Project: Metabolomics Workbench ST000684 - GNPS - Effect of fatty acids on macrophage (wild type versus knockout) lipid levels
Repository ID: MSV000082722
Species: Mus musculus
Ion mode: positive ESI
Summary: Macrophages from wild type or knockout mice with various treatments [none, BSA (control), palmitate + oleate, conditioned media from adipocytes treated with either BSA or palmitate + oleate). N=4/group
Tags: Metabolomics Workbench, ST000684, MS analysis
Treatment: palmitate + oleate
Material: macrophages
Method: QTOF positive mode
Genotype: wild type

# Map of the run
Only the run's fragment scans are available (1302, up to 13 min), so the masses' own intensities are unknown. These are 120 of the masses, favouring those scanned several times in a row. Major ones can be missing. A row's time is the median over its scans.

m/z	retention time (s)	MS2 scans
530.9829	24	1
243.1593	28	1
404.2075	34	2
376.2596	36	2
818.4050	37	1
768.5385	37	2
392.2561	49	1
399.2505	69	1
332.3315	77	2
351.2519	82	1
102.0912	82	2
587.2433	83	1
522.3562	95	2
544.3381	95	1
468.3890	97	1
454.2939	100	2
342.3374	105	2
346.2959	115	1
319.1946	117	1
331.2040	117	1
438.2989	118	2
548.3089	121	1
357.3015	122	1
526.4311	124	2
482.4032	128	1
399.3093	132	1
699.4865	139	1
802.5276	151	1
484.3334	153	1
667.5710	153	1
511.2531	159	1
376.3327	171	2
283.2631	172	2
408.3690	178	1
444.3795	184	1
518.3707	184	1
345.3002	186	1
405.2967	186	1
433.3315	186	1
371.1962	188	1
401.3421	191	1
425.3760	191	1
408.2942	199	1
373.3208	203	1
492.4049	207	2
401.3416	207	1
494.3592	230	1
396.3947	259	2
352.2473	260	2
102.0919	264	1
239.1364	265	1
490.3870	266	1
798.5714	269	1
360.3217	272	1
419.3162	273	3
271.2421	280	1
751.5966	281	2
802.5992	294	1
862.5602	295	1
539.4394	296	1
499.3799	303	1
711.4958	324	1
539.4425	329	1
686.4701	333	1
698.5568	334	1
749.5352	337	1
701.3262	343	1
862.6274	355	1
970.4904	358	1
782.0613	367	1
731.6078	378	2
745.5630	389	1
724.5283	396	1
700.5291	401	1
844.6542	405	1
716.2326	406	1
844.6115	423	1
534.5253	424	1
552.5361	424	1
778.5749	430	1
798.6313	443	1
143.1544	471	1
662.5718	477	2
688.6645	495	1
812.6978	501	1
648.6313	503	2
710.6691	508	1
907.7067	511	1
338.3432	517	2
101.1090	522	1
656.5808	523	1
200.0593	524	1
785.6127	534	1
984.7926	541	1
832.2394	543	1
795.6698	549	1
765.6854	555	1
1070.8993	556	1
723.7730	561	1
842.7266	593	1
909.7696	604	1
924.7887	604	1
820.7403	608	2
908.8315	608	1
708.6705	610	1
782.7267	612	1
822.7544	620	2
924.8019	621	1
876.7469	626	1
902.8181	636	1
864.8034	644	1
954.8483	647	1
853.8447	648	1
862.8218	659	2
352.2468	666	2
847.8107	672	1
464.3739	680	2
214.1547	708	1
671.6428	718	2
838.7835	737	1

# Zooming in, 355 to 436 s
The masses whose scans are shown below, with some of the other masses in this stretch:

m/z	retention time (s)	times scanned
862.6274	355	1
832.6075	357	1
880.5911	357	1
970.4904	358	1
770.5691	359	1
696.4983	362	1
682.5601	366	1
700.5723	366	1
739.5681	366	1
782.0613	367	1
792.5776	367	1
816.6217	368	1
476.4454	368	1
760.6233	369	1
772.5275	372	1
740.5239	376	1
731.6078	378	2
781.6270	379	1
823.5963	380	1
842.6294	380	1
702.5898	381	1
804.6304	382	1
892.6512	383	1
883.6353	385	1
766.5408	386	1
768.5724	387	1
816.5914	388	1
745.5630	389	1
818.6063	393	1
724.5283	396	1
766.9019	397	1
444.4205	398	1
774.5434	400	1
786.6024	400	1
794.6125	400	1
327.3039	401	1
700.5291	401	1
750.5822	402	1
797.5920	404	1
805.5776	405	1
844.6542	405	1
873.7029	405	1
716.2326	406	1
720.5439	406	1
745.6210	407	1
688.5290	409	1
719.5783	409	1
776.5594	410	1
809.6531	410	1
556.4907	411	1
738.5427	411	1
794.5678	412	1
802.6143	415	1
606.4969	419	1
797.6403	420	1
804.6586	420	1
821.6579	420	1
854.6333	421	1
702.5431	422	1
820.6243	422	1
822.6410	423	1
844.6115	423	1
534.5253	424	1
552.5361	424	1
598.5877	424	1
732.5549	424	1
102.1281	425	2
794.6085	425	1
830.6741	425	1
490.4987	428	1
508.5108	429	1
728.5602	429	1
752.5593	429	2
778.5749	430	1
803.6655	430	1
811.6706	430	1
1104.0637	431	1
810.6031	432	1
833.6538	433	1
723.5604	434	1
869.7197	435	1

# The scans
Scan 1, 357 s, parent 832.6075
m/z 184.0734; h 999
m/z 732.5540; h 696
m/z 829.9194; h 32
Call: Probably PS 39:1, C45H86NO10P, as [M+H]+. Estimated probability 0.78.

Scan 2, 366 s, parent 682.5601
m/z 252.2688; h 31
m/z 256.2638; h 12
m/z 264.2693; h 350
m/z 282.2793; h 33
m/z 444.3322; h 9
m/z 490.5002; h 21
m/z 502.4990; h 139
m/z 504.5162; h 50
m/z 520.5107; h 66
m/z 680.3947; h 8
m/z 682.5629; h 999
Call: The ion is C40H76NO7+. Estimated probability 1.00.

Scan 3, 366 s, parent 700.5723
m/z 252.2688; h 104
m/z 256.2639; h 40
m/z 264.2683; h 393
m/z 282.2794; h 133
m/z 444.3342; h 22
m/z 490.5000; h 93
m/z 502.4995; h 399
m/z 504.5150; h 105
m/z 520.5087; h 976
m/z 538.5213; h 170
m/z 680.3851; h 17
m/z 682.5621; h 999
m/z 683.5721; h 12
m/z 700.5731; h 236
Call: Fragments are those of a hexosylceramide. Mass fits HexCer 18:1;O2/16:0, C40H77NO8, as [M+H]+.

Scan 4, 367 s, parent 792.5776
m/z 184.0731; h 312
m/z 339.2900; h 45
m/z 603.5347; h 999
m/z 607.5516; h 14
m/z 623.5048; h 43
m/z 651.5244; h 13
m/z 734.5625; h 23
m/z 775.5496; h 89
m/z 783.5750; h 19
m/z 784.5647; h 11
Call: Ion formula probably C42H83NO10P+. Estimated probability 0.75. Class: Glycerophospholipids.

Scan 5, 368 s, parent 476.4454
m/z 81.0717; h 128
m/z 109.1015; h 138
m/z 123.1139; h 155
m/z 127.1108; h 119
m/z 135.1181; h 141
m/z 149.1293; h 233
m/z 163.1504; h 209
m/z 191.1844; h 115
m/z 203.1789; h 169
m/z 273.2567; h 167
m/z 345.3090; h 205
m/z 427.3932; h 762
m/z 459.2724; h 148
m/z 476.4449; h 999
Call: Small ions: 109.1015 C8H13+.

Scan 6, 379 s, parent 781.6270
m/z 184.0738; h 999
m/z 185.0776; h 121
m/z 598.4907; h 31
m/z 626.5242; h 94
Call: Probably SM 40:4;O2, C45H85N2O6P, as [M+H]+. Estimated probability 0.79.

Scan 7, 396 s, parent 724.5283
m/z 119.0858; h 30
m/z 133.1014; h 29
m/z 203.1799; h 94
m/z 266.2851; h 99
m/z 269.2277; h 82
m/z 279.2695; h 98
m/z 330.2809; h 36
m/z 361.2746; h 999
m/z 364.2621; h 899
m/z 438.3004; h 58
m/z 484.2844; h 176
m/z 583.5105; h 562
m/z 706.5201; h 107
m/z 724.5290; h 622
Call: A weak lead: PE O-36:5, C41H74NO7P, [M+H]+. Estimated probability 0.59.

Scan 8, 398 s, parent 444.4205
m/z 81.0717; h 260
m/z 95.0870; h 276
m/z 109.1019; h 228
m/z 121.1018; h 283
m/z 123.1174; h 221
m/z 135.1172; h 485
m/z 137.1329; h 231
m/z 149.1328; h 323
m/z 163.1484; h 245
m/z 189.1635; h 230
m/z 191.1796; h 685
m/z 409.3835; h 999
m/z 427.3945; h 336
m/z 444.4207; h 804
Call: The ion is C30H54NO+. Estimated probability 0.93.

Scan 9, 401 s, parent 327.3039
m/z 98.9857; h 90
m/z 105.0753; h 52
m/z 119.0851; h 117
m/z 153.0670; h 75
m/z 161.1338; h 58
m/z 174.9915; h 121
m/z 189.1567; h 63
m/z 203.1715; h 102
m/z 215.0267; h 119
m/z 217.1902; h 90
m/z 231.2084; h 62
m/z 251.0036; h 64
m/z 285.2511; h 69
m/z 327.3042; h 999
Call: Small ions: 119.0851 C9H11+.

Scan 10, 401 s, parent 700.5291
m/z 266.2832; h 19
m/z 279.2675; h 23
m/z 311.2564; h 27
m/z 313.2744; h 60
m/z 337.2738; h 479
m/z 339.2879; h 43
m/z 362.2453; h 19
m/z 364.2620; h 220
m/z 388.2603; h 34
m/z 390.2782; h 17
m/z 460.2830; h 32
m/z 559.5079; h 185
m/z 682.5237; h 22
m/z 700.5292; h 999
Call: A weak lead: PE O-34:3, C39H74NO7P, [M+H]+. Estimated probability 0.57.

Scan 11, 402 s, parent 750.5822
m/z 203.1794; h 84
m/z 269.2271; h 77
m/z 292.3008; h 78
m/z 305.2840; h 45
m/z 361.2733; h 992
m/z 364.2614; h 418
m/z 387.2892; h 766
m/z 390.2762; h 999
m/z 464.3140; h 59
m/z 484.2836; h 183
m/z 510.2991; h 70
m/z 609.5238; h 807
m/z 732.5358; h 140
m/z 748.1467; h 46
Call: A weak lead: HexCer 36:1;O2, C42H81NO8, [M+Na]+. Another ion of the same compound would help confirm this. Estimated probability 0.58.

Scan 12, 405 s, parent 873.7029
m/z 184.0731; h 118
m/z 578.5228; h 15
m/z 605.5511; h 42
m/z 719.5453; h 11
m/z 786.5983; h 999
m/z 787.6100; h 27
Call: Ion formula probably C49H98N2O8P+.

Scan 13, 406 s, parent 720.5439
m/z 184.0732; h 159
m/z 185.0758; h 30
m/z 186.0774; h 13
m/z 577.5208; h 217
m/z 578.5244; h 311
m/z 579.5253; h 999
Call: Ion formula probably C39H77NO8P+. What was isolated is the M+2 isotope of that ion. Estimated probability 0.74.

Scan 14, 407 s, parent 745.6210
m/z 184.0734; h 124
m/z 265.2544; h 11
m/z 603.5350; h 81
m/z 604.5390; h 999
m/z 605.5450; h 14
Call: The ion is C42H86N2O6P+.

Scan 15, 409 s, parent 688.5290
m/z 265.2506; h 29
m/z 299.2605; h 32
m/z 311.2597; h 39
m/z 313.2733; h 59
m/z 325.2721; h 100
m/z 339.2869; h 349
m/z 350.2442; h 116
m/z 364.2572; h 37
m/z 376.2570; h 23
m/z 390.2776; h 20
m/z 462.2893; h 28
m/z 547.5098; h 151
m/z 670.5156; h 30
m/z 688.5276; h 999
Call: The ion is C38H75NO7P+. Estimated probability 0.92. Class: Glycerophospholipids.

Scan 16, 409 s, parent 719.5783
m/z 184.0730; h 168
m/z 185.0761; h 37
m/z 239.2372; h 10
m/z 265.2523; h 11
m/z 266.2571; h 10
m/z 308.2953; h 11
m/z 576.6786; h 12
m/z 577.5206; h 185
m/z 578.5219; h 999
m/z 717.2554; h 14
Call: Probably PC O-32:1, C40H80NO7P, as [M+H]+. What was isolated is the M+1 isotope of that ion. Estimated probability 0.85.

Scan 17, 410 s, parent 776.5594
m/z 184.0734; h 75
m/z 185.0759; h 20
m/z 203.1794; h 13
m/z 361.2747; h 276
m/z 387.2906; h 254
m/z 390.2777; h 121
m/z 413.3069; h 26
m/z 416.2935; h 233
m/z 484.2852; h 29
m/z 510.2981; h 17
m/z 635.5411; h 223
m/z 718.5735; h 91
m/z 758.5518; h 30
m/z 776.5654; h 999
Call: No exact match. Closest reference: PE O-38:6 ([M+H]+ 750.5432), shifted by +26.0157 (+C2H2). (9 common, 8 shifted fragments) Formula C45H78NO7P, [M+H]+. Treat the relationship as a lead only.

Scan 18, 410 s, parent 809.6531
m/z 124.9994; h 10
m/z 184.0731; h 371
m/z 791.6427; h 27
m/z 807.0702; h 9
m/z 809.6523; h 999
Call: Probably SM 42:4;O2, C47H89N2O6P, as [M+H]+. This scan alone may not settle the call. Estimated probability 0.89.

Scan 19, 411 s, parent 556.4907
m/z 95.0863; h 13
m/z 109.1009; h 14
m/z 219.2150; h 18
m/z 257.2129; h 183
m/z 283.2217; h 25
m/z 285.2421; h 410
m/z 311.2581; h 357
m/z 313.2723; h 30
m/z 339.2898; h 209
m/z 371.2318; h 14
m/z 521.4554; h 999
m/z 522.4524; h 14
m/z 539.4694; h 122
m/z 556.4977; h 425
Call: C33H66NO5+; most likely C33H62O5 as [M+NH4]+. No structure assigned. Estimated probability 1.00. Class: Glycerolipids.

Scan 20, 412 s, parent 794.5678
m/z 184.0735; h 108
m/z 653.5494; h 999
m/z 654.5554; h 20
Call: Ion formula probably C45H81NO8P+.

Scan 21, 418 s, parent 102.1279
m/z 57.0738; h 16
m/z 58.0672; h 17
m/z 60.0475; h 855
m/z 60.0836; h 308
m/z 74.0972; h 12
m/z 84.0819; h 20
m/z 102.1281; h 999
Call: Ion formula probably C6H16N+.

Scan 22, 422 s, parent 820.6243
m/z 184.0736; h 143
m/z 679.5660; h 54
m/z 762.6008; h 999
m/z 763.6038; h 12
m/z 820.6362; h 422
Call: Ion formula probably C48H87NO7P+. This scan alone may not settle the call. Much of the strong signal is not assigned to this ion.

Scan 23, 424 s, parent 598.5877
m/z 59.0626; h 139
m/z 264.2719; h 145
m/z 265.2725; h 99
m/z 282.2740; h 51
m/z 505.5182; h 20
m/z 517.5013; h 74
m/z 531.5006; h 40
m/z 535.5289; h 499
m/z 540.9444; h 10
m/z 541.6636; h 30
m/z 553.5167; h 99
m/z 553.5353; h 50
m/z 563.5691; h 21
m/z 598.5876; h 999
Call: Reads as inorganic or metal-containing ion. Estimated probability 0.65.

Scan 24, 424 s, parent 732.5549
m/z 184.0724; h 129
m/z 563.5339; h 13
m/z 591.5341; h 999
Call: The ion is C40H79NO8P+. Estimated probability 0.98.

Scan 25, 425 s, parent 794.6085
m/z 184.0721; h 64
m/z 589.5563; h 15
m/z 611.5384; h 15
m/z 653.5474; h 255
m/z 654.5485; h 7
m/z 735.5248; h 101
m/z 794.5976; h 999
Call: Ion formula probably C46H85NO7P+. Estimated probability 0.84. Class: Glycerophospholipids.

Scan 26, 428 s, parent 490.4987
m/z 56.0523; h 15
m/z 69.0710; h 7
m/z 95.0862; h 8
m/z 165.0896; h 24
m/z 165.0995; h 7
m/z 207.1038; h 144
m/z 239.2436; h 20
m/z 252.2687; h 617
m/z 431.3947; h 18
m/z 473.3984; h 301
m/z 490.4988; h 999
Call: The ion is C33H64NO+. Another ion of the same compound would help confirm this. Estimated probability 0.96.

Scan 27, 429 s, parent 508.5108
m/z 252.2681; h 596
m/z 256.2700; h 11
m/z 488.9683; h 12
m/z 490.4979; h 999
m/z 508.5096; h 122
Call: C33H66NO2+; most likely C33H65NO2 as [M+H]+. No structure assigned. Estimated probability 0.88.
Candidates for C33H65NO2 [M+H]+, with the chance of each:
  N-[(E,2R)-2-hydroxyheptadec-3-enyl]hexadecanamide, CCCCCCCCCCCCCC=CC(O)CNC(=O)CCCCCCCCCCCCCCC: 36%
  not listed: 64%

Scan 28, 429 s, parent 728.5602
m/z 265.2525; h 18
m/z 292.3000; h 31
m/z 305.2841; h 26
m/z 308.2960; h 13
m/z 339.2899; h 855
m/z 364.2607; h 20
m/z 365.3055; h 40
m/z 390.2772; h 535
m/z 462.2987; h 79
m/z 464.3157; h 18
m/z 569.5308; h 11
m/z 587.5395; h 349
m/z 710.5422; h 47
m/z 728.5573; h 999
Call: A weak lead: PE O-36:3, C41H78NO7P, [M+H]+. Estimated probability 0.55.

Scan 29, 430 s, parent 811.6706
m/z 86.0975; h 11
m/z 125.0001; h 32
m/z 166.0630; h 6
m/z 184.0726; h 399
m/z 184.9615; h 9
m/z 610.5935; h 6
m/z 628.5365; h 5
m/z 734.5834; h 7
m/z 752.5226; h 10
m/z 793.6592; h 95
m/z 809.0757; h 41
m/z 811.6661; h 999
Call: SM 42:3;O2, C47H91N2O6P, [M+H]+; sphingomyelin by its class-specific fragments.

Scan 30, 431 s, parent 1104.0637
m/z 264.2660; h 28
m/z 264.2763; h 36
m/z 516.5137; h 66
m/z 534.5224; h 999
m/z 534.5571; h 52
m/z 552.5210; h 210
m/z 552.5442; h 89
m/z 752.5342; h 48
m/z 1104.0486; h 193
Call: Ion formula probably C70H139N2O6+. Much of the strong signal is not assigned to this ion.

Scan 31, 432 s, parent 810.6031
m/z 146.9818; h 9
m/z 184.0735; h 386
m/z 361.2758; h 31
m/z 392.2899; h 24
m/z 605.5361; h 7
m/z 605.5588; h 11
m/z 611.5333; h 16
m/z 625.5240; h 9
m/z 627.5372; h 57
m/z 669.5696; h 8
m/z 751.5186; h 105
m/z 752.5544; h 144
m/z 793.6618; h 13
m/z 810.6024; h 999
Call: Ion formula probably C44H86NNaO8P+. Estimated probability 0.51. Class: Glycerophospholipids.

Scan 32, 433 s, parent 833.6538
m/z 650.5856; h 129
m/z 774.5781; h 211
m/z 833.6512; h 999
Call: Elutes with scan 29, and the two masses fit one molecule, C47H91N2O6P, as [M+H]+ there and [M+Na]+ here. Lipid SM 42:3;O2 (C47H91N2O6P, [M+Na]+); chains and positions are not fixed. Estimated probability 1.00.

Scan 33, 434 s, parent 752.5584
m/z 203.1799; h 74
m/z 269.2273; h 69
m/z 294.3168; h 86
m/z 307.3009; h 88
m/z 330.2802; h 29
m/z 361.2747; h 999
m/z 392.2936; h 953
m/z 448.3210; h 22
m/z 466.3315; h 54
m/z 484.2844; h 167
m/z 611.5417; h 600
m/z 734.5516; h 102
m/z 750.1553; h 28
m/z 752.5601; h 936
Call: The ion is C43H79NO7P+. Estimated probability 0.99. Class: Glycerophospholipids.

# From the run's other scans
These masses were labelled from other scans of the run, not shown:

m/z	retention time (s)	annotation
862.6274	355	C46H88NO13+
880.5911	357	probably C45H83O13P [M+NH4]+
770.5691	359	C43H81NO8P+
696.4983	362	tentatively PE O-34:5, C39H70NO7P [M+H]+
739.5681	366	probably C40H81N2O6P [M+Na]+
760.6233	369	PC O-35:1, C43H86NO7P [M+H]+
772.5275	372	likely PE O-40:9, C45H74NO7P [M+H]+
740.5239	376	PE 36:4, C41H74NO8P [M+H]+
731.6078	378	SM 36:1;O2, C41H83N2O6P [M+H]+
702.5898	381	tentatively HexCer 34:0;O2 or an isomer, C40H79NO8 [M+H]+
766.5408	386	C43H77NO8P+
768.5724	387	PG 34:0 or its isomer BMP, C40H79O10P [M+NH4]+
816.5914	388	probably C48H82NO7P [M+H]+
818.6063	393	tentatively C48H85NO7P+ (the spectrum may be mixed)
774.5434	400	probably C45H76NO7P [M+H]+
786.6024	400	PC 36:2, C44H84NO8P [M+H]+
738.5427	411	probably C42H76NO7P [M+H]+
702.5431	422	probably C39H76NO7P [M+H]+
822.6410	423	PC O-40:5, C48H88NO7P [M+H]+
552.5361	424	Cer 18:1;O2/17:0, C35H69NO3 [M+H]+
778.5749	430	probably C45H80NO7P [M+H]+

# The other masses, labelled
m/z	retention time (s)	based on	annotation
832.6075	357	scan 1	likely PS 39:1, C45H86NO10P [M+H]+
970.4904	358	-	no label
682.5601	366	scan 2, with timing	probably [M+H-H2O]+ of the molecule that gives 700.5723 (HexCer 18:1;O2/16:0)
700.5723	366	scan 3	HexCer 18:1;O2/16:0, C40H77NO8 [M+H]+
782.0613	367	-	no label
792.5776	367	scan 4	tentatively C42H83NO10P+
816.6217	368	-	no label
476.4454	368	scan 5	no label
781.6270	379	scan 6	likely SM 40:4;O2, C45H85N2O6P [M+H]+
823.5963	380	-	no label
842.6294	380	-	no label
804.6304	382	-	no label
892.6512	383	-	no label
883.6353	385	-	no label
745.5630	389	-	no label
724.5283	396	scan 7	tentatively PE O-36:5, C41H74NO7P [M+H]+
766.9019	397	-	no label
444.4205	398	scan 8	C30H54NO+
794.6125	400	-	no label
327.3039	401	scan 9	no label
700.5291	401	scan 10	tentatively PE O-34:3, C39H74NO7P [M+H]+
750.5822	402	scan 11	tentatively HexCer 36:1;O2, C42H81NO8 [M+Na]+
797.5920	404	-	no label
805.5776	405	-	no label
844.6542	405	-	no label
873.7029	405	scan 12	tentatively C49H98N2O8P+
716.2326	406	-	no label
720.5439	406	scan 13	perhaps an isotope peak of C39H77NO8P+
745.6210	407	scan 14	probably C42H86N2O6P+
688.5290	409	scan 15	C38H75NO7P+
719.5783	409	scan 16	perhaps an isotope peak of C40H81NO7P+
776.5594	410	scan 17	probably C45H78NO7P [M+H]+
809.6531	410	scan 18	likely SM 42:4;O2, C47H89N2O6P [M+H]+
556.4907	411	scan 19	probably C33H62O5 [M+NH4]+
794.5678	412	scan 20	tentatively C45H81NO8P+
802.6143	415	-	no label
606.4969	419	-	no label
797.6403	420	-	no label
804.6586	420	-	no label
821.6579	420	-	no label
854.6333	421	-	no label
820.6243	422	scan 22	tentatively C48H87NO7P+ (the spectrum may be mixed)
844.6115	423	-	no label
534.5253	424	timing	probably [M+H-H2O]+ of the molecule that gives 552.5361 (Cer 18:1;O2/17:0)
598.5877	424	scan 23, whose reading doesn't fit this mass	no label
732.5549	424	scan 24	C40H79NO8P+
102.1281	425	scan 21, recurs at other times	tentatively C6H16N+ (perhaps background, or a peak's tail)
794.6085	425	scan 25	tentatively C46H85NO7P+
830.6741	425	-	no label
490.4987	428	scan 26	probably C33H64NO+
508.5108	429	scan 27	probably C33H65NO2 [M+H]+
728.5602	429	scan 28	tentatively PE O-36:3, C41H78NO7P [M+H]+
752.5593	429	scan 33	C43H79NO7P+
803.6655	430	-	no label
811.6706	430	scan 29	SM 42:3;O2, C47H91N2O6P [M+H]+
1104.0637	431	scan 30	tentatively C70H139N2O6+ (the spectrum may be mixed)
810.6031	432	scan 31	tentatively C44H86NNaO8P+
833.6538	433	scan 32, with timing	probably [M+Na]+ of the molecule that gives 811.6706 (SM 42:3;O2)
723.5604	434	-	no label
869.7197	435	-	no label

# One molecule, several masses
- At 366 s, 2 masses probably come from one molecule, HexCer 18:1;O2/16:0 (C40H77NO8): 700.5723 [M+H]+ and 682.5601 [M+H-H2O]+.
- At 424 s, 2 masses probably come from one molecule, Cer 18:1;O2/17:0 (C35H69NO3): 552.5361 [M+H]+ and 534.5253 [M+H-H2O]+.
- At 430 s, 2 masses probably come from one molecule, SM 42:3;O2 (C47H91N2O6P): 811.6706 [M+H]+ and 833.6538 [M+Na]+.